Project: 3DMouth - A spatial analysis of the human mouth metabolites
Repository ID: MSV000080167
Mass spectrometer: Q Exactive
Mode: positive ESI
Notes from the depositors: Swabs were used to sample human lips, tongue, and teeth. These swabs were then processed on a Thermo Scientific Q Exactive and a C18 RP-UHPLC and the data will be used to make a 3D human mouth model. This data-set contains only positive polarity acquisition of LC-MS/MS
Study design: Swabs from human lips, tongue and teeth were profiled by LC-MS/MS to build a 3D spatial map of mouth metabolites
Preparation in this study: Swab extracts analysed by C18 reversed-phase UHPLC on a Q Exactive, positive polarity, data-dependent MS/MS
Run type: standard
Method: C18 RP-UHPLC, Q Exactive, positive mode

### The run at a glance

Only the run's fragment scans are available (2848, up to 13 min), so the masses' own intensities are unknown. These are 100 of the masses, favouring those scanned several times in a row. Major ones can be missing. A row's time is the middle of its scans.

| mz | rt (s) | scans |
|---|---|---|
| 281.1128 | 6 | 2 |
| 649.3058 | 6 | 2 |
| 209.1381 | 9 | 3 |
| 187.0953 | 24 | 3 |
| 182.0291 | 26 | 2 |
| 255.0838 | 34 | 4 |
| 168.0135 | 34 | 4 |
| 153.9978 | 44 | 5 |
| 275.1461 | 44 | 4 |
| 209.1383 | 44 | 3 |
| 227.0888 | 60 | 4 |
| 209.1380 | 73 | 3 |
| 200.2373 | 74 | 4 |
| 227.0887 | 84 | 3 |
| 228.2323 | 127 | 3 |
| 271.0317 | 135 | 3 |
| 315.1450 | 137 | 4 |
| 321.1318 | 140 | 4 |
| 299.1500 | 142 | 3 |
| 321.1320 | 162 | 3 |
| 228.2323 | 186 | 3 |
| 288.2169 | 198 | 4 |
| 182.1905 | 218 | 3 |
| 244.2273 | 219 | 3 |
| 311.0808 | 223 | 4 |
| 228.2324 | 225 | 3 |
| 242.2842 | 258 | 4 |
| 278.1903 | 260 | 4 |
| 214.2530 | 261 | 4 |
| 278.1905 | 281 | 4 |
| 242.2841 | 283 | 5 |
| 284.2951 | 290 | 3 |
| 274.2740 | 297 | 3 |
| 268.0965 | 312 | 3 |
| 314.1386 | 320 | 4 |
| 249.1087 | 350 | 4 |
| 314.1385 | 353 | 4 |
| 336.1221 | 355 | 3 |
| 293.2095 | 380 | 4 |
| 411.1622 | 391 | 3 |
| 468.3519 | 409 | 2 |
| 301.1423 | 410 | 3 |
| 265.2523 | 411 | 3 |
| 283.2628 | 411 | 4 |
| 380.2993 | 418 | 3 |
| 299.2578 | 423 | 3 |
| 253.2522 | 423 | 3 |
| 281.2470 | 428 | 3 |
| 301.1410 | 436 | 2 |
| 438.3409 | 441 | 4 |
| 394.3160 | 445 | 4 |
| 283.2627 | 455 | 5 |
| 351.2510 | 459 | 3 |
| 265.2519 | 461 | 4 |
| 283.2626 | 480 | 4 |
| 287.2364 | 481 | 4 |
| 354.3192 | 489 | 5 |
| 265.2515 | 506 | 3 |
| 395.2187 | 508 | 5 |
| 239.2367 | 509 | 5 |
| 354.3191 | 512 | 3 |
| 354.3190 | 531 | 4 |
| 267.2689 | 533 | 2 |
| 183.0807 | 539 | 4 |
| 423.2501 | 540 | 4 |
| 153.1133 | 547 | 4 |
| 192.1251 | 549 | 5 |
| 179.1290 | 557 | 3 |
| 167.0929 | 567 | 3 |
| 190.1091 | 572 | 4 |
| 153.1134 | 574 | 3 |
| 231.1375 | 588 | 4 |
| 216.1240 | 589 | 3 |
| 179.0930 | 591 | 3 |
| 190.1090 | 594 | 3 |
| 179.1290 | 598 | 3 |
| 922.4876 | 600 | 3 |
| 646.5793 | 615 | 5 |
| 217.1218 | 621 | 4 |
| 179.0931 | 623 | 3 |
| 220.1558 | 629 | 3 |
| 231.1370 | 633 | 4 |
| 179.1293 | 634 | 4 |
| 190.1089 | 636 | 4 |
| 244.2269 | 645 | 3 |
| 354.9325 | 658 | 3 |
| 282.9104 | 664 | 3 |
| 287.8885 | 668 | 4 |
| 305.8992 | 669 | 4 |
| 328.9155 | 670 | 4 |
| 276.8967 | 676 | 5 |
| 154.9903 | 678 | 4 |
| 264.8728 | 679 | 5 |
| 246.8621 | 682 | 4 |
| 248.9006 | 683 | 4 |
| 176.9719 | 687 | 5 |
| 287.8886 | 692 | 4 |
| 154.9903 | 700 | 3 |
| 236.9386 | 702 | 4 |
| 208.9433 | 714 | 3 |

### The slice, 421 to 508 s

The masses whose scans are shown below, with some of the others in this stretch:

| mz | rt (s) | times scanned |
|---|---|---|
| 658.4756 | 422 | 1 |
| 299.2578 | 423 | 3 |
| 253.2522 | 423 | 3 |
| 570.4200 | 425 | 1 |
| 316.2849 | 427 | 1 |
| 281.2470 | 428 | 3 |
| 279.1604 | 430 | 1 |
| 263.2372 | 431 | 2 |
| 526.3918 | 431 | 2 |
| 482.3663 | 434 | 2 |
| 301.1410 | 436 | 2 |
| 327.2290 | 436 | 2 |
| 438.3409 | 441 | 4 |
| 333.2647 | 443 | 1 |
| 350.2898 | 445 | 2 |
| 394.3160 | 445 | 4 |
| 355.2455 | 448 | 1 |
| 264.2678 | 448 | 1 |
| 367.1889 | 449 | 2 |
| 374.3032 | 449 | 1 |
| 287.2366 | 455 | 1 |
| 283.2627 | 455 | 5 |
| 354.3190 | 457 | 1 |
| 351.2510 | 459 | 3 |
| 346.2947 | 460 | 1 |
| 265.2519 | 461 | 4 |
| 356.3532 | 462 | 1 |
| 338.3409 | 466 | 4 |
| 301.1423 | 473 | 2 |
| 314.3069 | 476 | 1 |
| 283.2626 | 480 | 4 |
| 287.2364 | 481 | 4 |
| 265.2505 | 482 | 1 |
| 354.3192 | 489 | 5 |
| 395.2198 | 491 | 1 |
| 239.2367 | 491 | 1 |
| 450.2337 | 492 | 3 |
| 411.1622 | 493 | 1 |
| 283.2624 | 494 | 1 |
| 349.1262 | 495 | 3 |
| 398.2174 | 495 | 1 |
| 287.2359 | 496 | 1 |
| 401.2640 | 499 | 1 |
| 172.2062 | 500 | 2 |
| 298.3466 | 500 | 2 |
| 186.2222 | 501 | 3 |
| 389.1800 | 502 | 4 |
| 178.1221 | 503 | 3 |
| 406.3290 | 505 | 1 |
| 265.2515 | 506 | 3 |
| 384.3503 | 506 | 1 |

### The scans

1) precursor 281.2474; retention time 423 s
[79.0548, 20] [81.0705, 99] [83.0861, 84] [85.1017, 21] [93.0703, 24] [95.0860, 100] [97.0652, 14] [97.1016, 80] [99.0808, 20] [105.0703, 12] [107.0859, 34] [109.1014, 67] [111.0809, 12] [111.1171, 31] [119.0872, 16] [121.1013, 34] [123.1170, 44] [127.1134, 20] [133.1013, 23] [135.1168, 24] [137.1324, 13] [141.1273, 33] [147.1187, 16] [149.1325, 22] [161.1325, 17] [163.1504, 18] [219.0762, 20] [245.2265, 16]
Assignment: The ion is C18H33O2+.
Peak formulas, by exact mass: 79.0548 = C6H7+; 81.0705 = C6H9+; 83.0861 = C6H11+; 85.1017 = C6H13+; 93.0703 = C7H9+; 95.0860 = C7H11+; 97.0652 = C6H9O+; 97.1016 = C7H13+; 99.0808 = C6H11O+; 105.0703 = C8H9+; 107.0859 = C8H11+; 109.1014 = C8H13+; 111.0809 = C7H11O+; 111.1171 = C8H15+; 119.0872 = C9H11+; 121.1013 = C9H13+; 123.1170 = C9H15+; 127.1134 = C8H15O+; 133.1013 = C10H13+; 135.1168 = C10H15+; 137.1324 = C10H17+; 141.1273 = C9H17O+; 147.1187 = C11H15+; 149.1325 = C11H17+; 245.2265 = C18H29+ (loss of 2 H2O)

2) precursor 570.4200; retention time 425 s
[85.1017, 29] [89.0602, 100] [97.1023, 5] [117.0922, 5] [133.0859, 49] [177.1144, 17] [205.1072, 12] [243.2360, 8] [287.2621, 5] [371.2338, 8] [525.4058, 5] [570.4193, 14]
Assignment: Ion C28H60NO10+, likely [M+NH4]+ of C28H56O10; structure open.
Peak formulas, by exact mass: 85.1017 = C6H13+; 89.0602 = C4H9O2+; 97.1023 = C7H13+; 117.0922 = C6H13O2+; 133.0859 = C6H13O3+; 177.1144 = C8H17O4+; 205.1072 = C9H17O5+; 525.4058 = C27H57O9+ (loss of CH3NO); 570.4193 = C28H60NO10+ precursor

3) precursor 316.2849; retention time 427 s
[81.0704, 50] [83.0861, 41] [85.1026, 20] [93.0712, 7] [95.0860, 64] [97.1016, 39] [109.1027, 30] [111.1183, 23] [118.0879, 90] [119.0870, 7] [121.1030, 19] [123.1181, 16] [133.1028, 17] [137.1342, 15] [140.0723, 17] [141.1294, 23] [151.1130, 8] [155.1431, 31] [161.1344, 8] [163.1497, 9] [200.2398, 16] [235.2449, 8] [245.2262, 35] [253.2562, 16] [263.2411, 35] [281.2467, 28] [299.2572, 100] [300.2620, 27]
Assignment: The ion is C18H38NO3+.
Peak formulas, by exact mass: 81.0704 = C6H9+; 83.0861 = C6H11+; 85.1026 = C6H13+; 93.0712 = C7H9+; 95.0860 = C7H11+; 97.1016 = C7H13+; 109.1027 = C8H13+; 111.1183 = C8H15+; 119.0870 = C9H11+; 121.1030 = C9H13+; 123.1181 = C9H15+; 133.1028 = C10H13+; 137.1342 = C10H17+; 141.1294 = C9H17O+; 151.1130 = C10H15O+; 155.1431 = C10H19O+; 161.1344 = C12H17+; 163.1497 = C12H19+; 200.2398 = C13H30N+; 235.2449 = C17H31+; 245.2262 = C18H29+; 281.2467 = C18H33O2+ (loss of H2O + NH3); 299.2572 = C18H35O3+ (loss of NH3)

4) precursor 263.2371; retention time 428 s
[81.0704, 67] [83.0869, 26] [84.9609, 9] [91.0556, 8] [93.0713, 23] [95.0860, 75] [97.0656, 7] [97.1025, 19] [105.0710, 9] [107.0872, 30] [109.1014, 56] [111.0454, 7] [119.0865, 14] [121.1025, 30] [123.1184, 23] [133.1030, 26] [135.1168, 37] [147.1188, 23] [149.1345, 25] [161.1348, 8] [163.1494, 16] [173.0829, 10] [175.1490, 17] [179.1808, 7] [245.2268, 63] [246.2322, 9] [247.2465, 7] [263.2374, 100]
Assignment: The ion is C18H31O+. Likely class: Fatty Acyls.
Peak formulas, by exact mass: 81.0704 = C6H9+; 83.0869 = C6H11+; 91.0556 = C7H7+; 93.0713 = C7H9+; 95.0860 = C7H11+; 97.0656 = C6H9O+; 97.1025 = C7H13+; 105.0710 = C8H9+; 107.0872 = C8H11+; 109.1014 = C8H13+; 119.0865 = C9H11+; 121.1025 = C9H13+; 123.1184 = C9H15+; 133.1030 = C10H13+; 135.1168 = C10H15+; 147.1188 = C11H15+; 149.1345 = C11H17+; 163.1494 = C12H19+; 175.1490 = C13H19+ (loss of C5H12O); 179.1808 = C13H23+ (loss of C5H8O); 245.2268 = C18H29+ (loss of H2O); 263.2374 = C18H31O+ precursor

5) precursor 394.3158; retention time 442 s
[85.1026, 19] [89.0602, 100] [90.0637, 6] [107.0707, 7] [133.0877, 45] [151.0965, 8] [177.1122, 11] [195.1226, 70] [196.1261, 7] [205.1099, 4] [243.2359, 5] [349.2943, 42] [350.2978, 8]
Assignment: Ion C20H44NO6+, likely [M+NH4]+ of C20H40O6; structure open. Likely class: Carboxylic acids and derivatives.
Ranked candidates for C20H40O6 [M+NH4]+: 0.11 CCCCCCCCCCCOCCOCCOCCOCCOC=O (in silico); 0.03 CCCCCCCCC=COCCOCCOCCOCCOCCO (in silico); 0.86 not listed
Peak formulas, by exact mass: 85.1026 = C6H13+; 89.0602 = C4H9O2+; 107.0707 = C4H11O3+; 133.0877 = C6H13O3+; 151.0965 = C6H15O4+; 177.1122 = C8H17O4+; 195.1226 = C8H19O5+; 349.2943 = C19H41O5+ (loss of CH3NO)

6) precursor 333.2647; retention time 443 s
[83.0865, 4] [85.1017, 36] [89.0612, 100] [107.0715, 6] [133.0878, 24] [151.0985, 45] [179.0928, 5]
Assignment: Ion C18H37O5+, likely [M+H]+ of C18H36O5; structure open.
Peak formulas, by exact mass: 83.0865 = C6H11+; 85.1017 = C6H13+; 107.0715 = C4H11O3+; 179.0928 = C7H15O5+

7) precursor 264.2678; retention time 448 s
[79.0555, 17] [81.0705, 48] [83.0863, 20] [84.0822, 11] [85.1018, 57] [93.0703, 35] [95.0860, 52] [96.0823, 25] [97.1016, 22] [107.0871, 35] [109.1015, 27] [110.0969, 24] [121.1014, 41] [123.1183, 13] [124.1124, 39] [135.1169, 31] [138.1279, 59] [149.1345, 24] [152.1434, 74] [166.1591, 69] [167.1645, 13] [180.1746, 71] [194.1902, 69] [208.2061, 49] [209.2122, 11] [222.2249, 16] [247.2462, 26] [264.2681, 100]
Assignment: The ion is C18H34N+. Likely class: Organonitrogen compounds.
Peak formulas, by exact mass: 79.0555 = C6H7+; 81.0705 = C6H9+; 83.0863 = C6H11+; 84.0822 = C5H10N+; 85.1018 = C6H13+; 93.0703 = C7H9+; 95.0860 = C7H11+; 96.0823 = C6H10N+; 97.1016 = C7H13+; 107.0871 = C8H11+; 109.1015 = C8H13+; 110.0969 = C7H12N+; 121.1014 = C9H13+; 123.1183 = C9H15+; 124.1124 = C8H14N+; 135.1169 = C10H15+; 138.1279 = C9H16N+; 149.1345 = C11H17+; 152.1434 = C10H18N+; 166.1591 = C11H20N+ (loss of C7H14); 180.1746 = C12H22N+ (loss of C6H12); 194.1902 = C13H24N+ (loss of C5H10); 208.2061 = C14H26N+ (loss of C4H8); 264.2681 = C18H34N+ precursor

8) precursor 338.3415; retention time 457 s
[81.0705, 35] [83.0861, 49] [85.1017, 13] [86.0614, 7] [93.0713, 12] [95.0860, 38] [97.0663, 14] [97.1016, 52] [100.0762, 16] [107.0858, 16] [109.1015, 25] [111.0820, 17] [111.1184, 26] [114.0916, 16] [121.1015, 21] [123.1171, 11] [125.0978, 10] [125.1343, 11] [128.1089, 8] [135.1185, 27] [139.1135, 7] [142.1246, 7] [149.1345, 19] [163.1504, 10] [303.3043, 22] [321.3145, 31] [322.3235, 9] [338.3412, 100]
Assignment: The ion is C22H44NO+. Likely class: Fatty Acyls.
Peak formulas, by exact mass: 81.0705 = C6H9+; 83.0861 = C6H11+; 85.1017 = C6H13+; 86.0614 = C4H8NO+; 93.0713 = C7H9+; 95.0860 = C7H11+; 97.0663 = C6H9O+; 97.1016 = C7H13+; 100.0762 = C5H10NO+; 107.0858 = C8H11+; 109.1015 = C8H13+; 111.0820 = C7H11O+; 111.1184 = C8H15+; 114.0916 = C6H12NO+; 121.1015 = C9H13+; 123.1171 = C9H15+; 125.0978 = C8H13O+; 125.1343 = C9H17+; 128.1089 = C7H14NO+; 135.1185 = C10H15+; 139.1135 = C9H15O+; 142.1246 = C8H16NO+; 149.1345 = C11H17+; 303.3043 = C22H39+ (loss of H2O + NH3); 321.3145 = C22H41O+ (loss of NH3); 338.3412 = C22H44NO+ precursor

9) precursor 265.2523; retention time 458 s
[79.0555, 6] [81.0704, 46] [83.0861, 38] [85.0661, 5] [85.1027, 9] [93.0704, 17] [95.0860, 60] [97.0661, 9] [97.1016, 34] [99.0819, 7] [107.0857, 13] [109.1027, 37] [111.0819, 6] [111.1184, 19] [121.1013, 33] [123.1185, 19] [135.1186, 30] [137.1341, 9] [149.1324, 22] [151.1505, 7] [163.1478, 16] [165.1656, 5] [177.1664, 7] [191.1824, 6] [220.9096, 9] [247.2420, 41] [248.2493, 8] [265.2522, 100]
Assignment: The ion is C18H33O+.
Peak formulas, by exact mass: 79.0555 = C6H7+; 81.0704 = C6H9+; 83.0861 = C6H11+; 85.0661 = C5H9O+; 85.1027 = C6H13+; 93.0704 = C7H9+; 95.0860 = C7H11+; 97.0661 = C6H9O+; 97.1016 = C7H13+; 99.0819 = C6H11O+; 107.0857 = C8H11+; 109.1027 = C8H13+; 111.0819 = C7H11O+; 111.1184 = C8H15+; 121.1013 = C9H13+; 123.1185 = C9H15+; 135.1186 = C10H15+; 137.1341 = C10H17+; 149.1324 = C11H17+; 163.1478 = C12H19+; 165.1656 = C12H21+; 247.2420 = C18H31+ (loss of H2O); 265.2522 = C18H33O+ precursor

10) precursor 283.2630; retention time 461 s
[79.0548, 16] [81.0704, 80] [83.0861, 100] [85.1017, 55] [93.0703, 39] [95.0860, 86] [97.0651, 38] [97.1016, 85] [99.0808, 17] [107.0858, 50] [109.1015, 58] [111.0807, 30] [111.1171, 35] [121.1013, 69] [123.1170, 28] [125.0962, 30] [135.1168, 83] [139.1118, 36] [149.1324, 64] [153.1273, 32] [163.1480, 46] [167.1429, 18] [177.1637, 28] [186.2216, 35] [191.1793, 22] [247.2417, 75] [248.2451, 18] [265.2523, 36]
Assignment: The ion is C18H35O2+.
Peak formulas, by exact mass: 79.0548 = C6H7+; 81.0704 = C6H9+; 83.0861 = C6H11+; 85.1017 = C6H13+; 93.0703 = C7H9+; 95.0860 = C7H11+; 97.0651 = C6H9O+; 97.1016 = C7H13+; 99.0808 = C6H11O+; 107.0858 = C8H11+; 109.1015 = C8H13+; 111.0807 = C7H11O+; 111.1171 = C8H15+; 121.1013 = C9H13+; 123.1170 = C9H15+; 125.0962 = C8H13O+; 135.1168 = C10H15+; 139.1118 = C9H15O+; 149.1324 = C11H17+; 153.1273 = C10H17O+; 167.1429 = C11H19O+; 247.2417 = C18H31+ (loss of 2 H2O); 265.2523 = C18H33O+ (loss of H2O)

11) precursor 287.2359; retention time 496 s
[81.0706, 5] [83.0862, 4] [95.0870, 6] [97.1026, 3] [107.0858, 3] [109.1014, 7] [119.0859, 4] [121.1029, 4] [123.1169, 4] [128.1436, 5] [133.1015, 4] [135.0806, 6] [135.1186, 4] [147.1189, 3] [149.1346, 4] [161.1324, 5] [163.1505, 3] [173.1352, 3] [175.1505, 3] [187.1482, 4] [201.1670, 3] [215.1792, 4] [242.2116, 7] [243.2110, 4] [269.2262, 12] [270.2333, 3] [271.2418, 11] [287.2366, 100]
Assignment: The ion is C20H31O+.
Peak formulas, by exact mass: 81.0706 = C6H9+; 83.0862 = C6H11+; 95.0870 = C7H11+; 97.1026 = C7H13+; 107.0858 = C8H11+; 109.1014 = C8H13+; 119.0859 = C9H11+; 121.1029 = C9H13+; 123.1169 = C9H15+; 133.1015 = C10H13+; 135.0806 = C9H11O+; 135.1186 = C10H15+; 147.1189 = C11H15+; 161.1324 = C12H17+; 187.1482 = C14H19+; 215.1792 = C16H23+ (loss of C4H8O); 243.2110 = C18H27+ (loss of C2H4O); 269.2262 = C20H29+ (loss of H2O); 287.2366 = C20H31O+ precursor

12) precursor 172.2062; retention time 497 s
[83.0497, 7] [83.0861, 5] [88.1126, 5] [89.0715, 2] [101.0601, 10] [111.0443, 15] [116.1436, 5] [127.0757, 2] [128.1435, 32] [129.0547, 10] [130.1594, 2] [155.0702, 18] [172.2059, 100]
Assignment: Ion formula probably C11H26N+. The call may need more than this one scan.

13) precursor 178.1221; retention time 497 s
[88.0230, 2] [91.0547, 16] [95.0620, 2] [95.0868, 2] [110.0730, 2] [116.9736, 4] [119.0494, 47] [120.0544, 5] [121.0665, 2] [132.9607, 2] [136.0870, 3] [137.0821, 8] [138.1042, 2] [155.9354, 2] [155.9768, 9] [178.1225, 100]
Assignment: The ion is C11H16NO+. A better scan would help confirm this.
Peak formulas, by exact mass: 91.0547 = C7H7+ (loss of C4H9NO); 95.0868 = C7H11+ (loss of C4H5NO); 119.0494 = C8H7O+ (loss of C3H9N); 121.0665 = C8H9O+ (loss of C3H7N); 178.1225 = C11H16NO+ precursor

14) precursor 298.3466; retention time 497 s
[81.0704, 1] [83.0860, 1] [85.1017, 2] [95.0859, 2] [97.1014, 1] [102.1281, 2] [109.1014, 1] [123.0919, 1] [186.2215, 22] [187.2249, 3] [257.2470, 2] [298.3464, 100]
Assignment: The ion is C20H44N+.
Peak formulas, by exact mass: 83.0860 = C6H11+; 85.1017 = C6H13+; 97.1014 = C7H13+; 102.1281 = C6H16N+; 186.2215 = C12H28N+; 298.3464 = C20H44N+ precursor

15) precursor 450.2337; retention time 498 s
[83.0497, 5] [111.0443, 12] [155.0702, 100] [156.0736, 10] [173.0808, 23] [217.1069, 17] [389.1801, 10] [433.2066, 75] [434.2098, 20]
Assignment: Likely 1,4,7,14,17,20-hexaoxacyclohexacosane-8,13,21,26-tetrone, O=C1CCCCC(=O)OCCOCCOC(=O)CCCCC(=O)OCCOCCO1 (C20H32O10, [M+NH4]+).
Ranked candidates for C20H32O10 [M+NH4]+: 0.74 1,4,7,14,17,20-hexaoxacyclohexacosane-8,13,21,26-tetrone, O=C1CCCCC(=O)OCCOCCOC(=O)CCCCC(=O)OCCOCCO1; 0.26 not listed
Peak formulas, by exact mass: 83.0497 = C5H7O+; 111.0443 = C6H7O2+; 155.0702 = C8H11O3+; 173.0808 = C8H13O4+; 217.1069 = C10H17O5+; 389.1801 = C18H29O9+ (loss of C2H7NO); 433.2066 = C20H33O10+ (loss of NH3)

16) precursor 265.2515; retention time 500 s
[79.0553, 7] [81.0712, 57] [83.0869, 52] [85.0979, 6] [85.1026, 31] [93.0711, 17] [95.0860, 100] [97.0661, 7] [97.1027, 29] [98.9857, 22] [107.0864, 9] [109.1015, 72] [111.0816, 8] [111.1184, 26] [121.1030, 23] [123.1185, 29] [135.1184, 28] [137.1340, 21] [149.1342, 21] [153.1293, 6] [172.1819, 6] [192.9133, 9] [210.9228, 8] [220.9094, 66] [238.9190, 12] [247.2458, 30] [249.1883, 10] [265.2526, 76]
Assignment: Ion formula probably C18H33O+. A better scan would help confirm this.
Peak formulas, by exact mass: 79.0553 = C6H7+; 81.0712 = C6H9+; 83.0869 = C6H11+; 85.1026 = C6H13+; 93.0711 = C7H9+; 95.0860 = C7H11+; 97.0661 = C6H9O+; 97.1027 = C7H13+; 107.0864 = C8H11+; 109.1015 = C8H13+; 111.0816 = C7H11O+; 111.1184 = C8H15+; 121.1030 = C9H13+; 123.1185 = C9H15+; 135.1184 = C10H15+; 137.1340 = C10H17+; 149.1342 = C11H17+; 153.1293 = C10H17O+; 265.2526 = C18H33O+ precursor

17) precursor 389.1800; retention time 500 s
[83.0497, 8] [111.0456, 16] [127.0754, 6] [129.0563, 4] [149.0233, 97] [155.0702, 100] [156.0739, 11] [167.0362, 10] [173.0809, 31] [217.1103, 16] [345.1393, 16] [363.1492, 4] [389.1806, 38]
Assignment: [M+H]+ of C18H28O9; best candidate, uncertain: 1,4,7,14,17-pentaoxacyclotricosane-8,13,18,23-tetrone, O=C1CCCCC(=O)OCCOC(=O)CCCCC(=O)OCCOCCO1.
Ranked candidates for C18H28O9 [M+H]+: 0.64 1,4,7,14,17-pentaoxacyclotricosane-8,13,18,23-tetrone, O=C1CCCCC(=O)OCCOC(=O)CCCCC(=O)OCCOCCO1; 0.36 not listed
Peak formulas, by exact mass: 83.0497 = C5H7O+; 111.0456 = C6H7O2+; 127.0754 = C7H11O2+; 129.0563 = C6H9O3+; 149.0233 = C8H5O3+; 155.0702 = C8H11O3+; 173.0809 = C8H13O4+; 389.1806 = C18H29O9+ precursor

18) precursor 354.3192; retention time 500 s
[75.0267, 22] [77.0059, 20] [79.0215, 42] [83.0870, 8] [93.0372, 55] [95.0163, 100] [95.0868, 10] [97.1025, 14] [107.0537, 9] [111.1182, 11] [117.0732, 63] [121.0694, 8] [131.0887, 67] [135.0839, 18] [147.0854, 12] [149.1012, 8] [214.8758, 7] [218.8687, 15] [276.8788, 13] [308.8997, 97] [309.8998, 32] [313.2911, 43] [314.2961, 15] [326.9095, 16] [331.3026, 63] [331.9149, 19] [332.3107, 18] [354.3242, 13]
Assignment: Small ions: 111.1182 C8H15+, 97.1025 C7H13+, 95.0868 C7H11+, 83.0870 C6H11+.

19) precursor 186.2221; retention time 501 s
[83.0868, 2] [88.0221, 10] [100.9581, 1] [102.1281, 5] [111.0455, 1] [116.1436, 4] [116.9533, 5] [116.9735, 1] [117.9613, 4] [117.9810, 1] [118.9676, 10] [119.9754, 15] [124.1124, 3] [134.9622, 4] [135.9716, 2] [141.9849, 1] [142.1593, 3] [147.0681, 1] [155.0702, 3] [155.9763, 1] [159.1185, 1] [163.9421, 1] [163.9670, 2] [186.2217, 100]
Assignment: Ion formula probably C12H28N+. A better scan would help confirm this.

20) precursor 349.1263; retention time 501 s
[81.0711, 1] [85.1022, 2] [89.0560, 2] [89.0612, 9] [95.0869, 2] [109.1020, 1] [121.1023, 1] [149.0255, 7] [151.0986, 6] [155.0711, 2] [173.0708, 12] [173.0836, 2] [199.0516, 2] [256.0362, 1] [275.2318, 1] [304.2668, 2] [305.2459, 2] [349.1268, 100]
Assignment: Small ions: 121.1023 C9H13+, 109.1020 C8H13+, 95.0869 C7H11+, 89.0612 C4H9O2+, 85.1022 C6H13+, 81.0711 C6H9+. Commonly read as 89.0612 (polyethylene glycol unit), though other structures fit.

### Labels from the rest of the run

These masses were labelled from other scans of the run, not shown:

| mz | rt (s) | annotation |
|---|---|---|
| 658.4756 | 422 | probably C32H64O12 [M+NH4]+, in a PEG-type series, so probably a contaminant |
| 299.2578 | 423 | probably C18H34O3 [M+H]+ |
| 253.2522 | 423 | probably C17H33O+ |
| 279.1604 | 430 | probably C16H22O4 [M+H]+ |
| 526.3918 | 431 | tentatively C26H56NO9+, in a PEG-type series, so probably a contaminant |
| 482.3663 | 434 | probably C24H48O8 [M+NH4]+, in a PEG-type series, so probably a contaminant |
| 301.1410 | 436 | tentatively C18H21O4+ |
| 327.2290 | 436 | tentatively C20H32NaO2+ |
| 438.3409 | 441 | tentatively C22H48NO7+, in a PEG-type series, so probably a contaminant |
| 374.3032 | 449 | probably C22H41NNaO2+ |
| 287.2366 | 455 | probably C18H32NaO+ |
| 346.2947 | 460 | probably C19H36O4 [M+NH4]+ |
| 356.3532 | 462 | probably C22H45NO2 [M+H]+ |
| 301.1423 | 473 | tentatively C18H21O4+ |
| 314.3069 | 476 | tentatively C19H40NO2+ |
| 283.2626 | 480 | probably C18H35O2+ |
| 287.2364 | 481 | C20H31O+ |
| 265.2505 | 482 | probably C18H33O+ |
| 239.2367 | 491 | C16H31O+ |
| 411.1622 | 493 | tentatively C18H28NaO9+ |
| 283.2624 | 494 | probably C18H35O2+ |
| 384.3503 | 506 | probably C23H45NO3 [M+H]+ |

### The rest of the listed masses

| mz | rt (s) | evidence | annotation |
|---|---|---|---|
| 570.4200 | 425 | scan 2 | probably C28H56O10 [M+NH4]+, in a PEG-type series, so probably a contaminant |
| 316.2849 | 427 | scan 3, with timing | probably [M+NH4]+ of the molecule that gives 299.2578 (C18H34O3) |
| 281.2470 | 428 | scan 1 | C18H33O2+ |
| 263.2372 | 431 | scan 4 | C18H31O+ |
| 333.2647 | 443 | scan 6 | probably C18H36O5 [M+H]+ |
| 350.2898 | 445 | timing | probably [M+NH4]+ of the molecule that gives 333.2647 (C18H36O5) |
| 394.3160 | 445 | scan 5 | probably C20H40O6 [M+NH4]+, in a PEG-type series, so probably a contaminant |
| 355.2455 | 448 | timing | probably [M+Na]+ of the molecule that gives 333.2647 (C18H36O5) |
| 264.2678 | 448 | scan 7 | C18H34N+ |
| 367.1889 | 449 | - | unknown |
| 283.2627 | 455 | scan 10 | C18H35O2+ |
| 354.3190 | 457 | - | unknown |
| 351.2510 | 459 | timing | probably [M+Na]+ of the molecule that gives 346.2947 (C19H36O4) |
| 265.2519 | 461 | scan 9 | C18H33O+ |
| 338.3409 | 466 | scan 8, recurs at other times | C22H44NO+ (perhaps background, or a peak's tail) |
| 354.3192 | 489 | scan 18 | unknown |
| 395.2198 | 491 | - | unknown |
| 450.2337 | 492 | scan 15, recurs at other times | likely 1,4,7,14,17,20-hexaoxacyclohexacosane-8,13,21,26-tetrone, C20H32O10 [M+NH4]+, usually a lab contaminant (perhaps background, or a peak's tail) |
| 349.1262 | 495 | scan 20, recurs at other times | unknown (perhaps background, or a peak's tail) |
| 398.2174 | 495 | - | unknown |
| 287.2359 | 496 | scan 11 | C20H31O+ |
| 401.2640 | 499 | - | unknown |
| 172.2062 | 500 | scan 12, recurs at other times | tentatively C11H26N+ (perhaps background, or a peak's tail) |
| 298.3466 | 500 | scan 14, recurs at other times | C20H44N+ (perhaps background, or a peak's tail) |
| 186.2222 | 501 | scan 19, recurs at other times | tentatively C12H28N+ (perhaps background, or a peak's tail) |
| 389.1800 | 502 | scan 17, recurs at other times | tentatively 1,4,7,14,17-pentaoxacyclotricosane-8,13,18,23-tetrone, C18H28O9 [M+H]+, usually a lab contaminant (perhaps background, or a peak's tail) |
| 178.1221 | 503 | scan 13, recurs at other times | probably C11H16NO+ (perhaps background, or a peak's tail) |
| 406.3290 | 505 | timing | probably [M+Na]+ of the molecule that gives 384.3503 (C23H45NO3) |
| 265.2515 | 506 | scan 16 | tentatively C18H33O+ |

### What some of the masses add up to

- At 423 s, 2 masses probably come from one molecule, C18H34O3: 299.2578 [M+H]+ and 316.2849 [M+NH4]+.
- At 443 s, 3 masses probably come from one molecule, C18H36O5: 333.2647 [M+H]+, 355.2455 [M+Na]+ and 350.2898 [M+NH4]+.
- At 460 s, 2 masses probably come from one molecule, C19H36O4: 346.2947 [M+NH4]+ and 351.2510 [M+Na]+.
- At 506 s, 2 masses probably come from one molecule, C23H45NO3: 384.3503 [M+H]+ and 406.3290 [M+Na]+.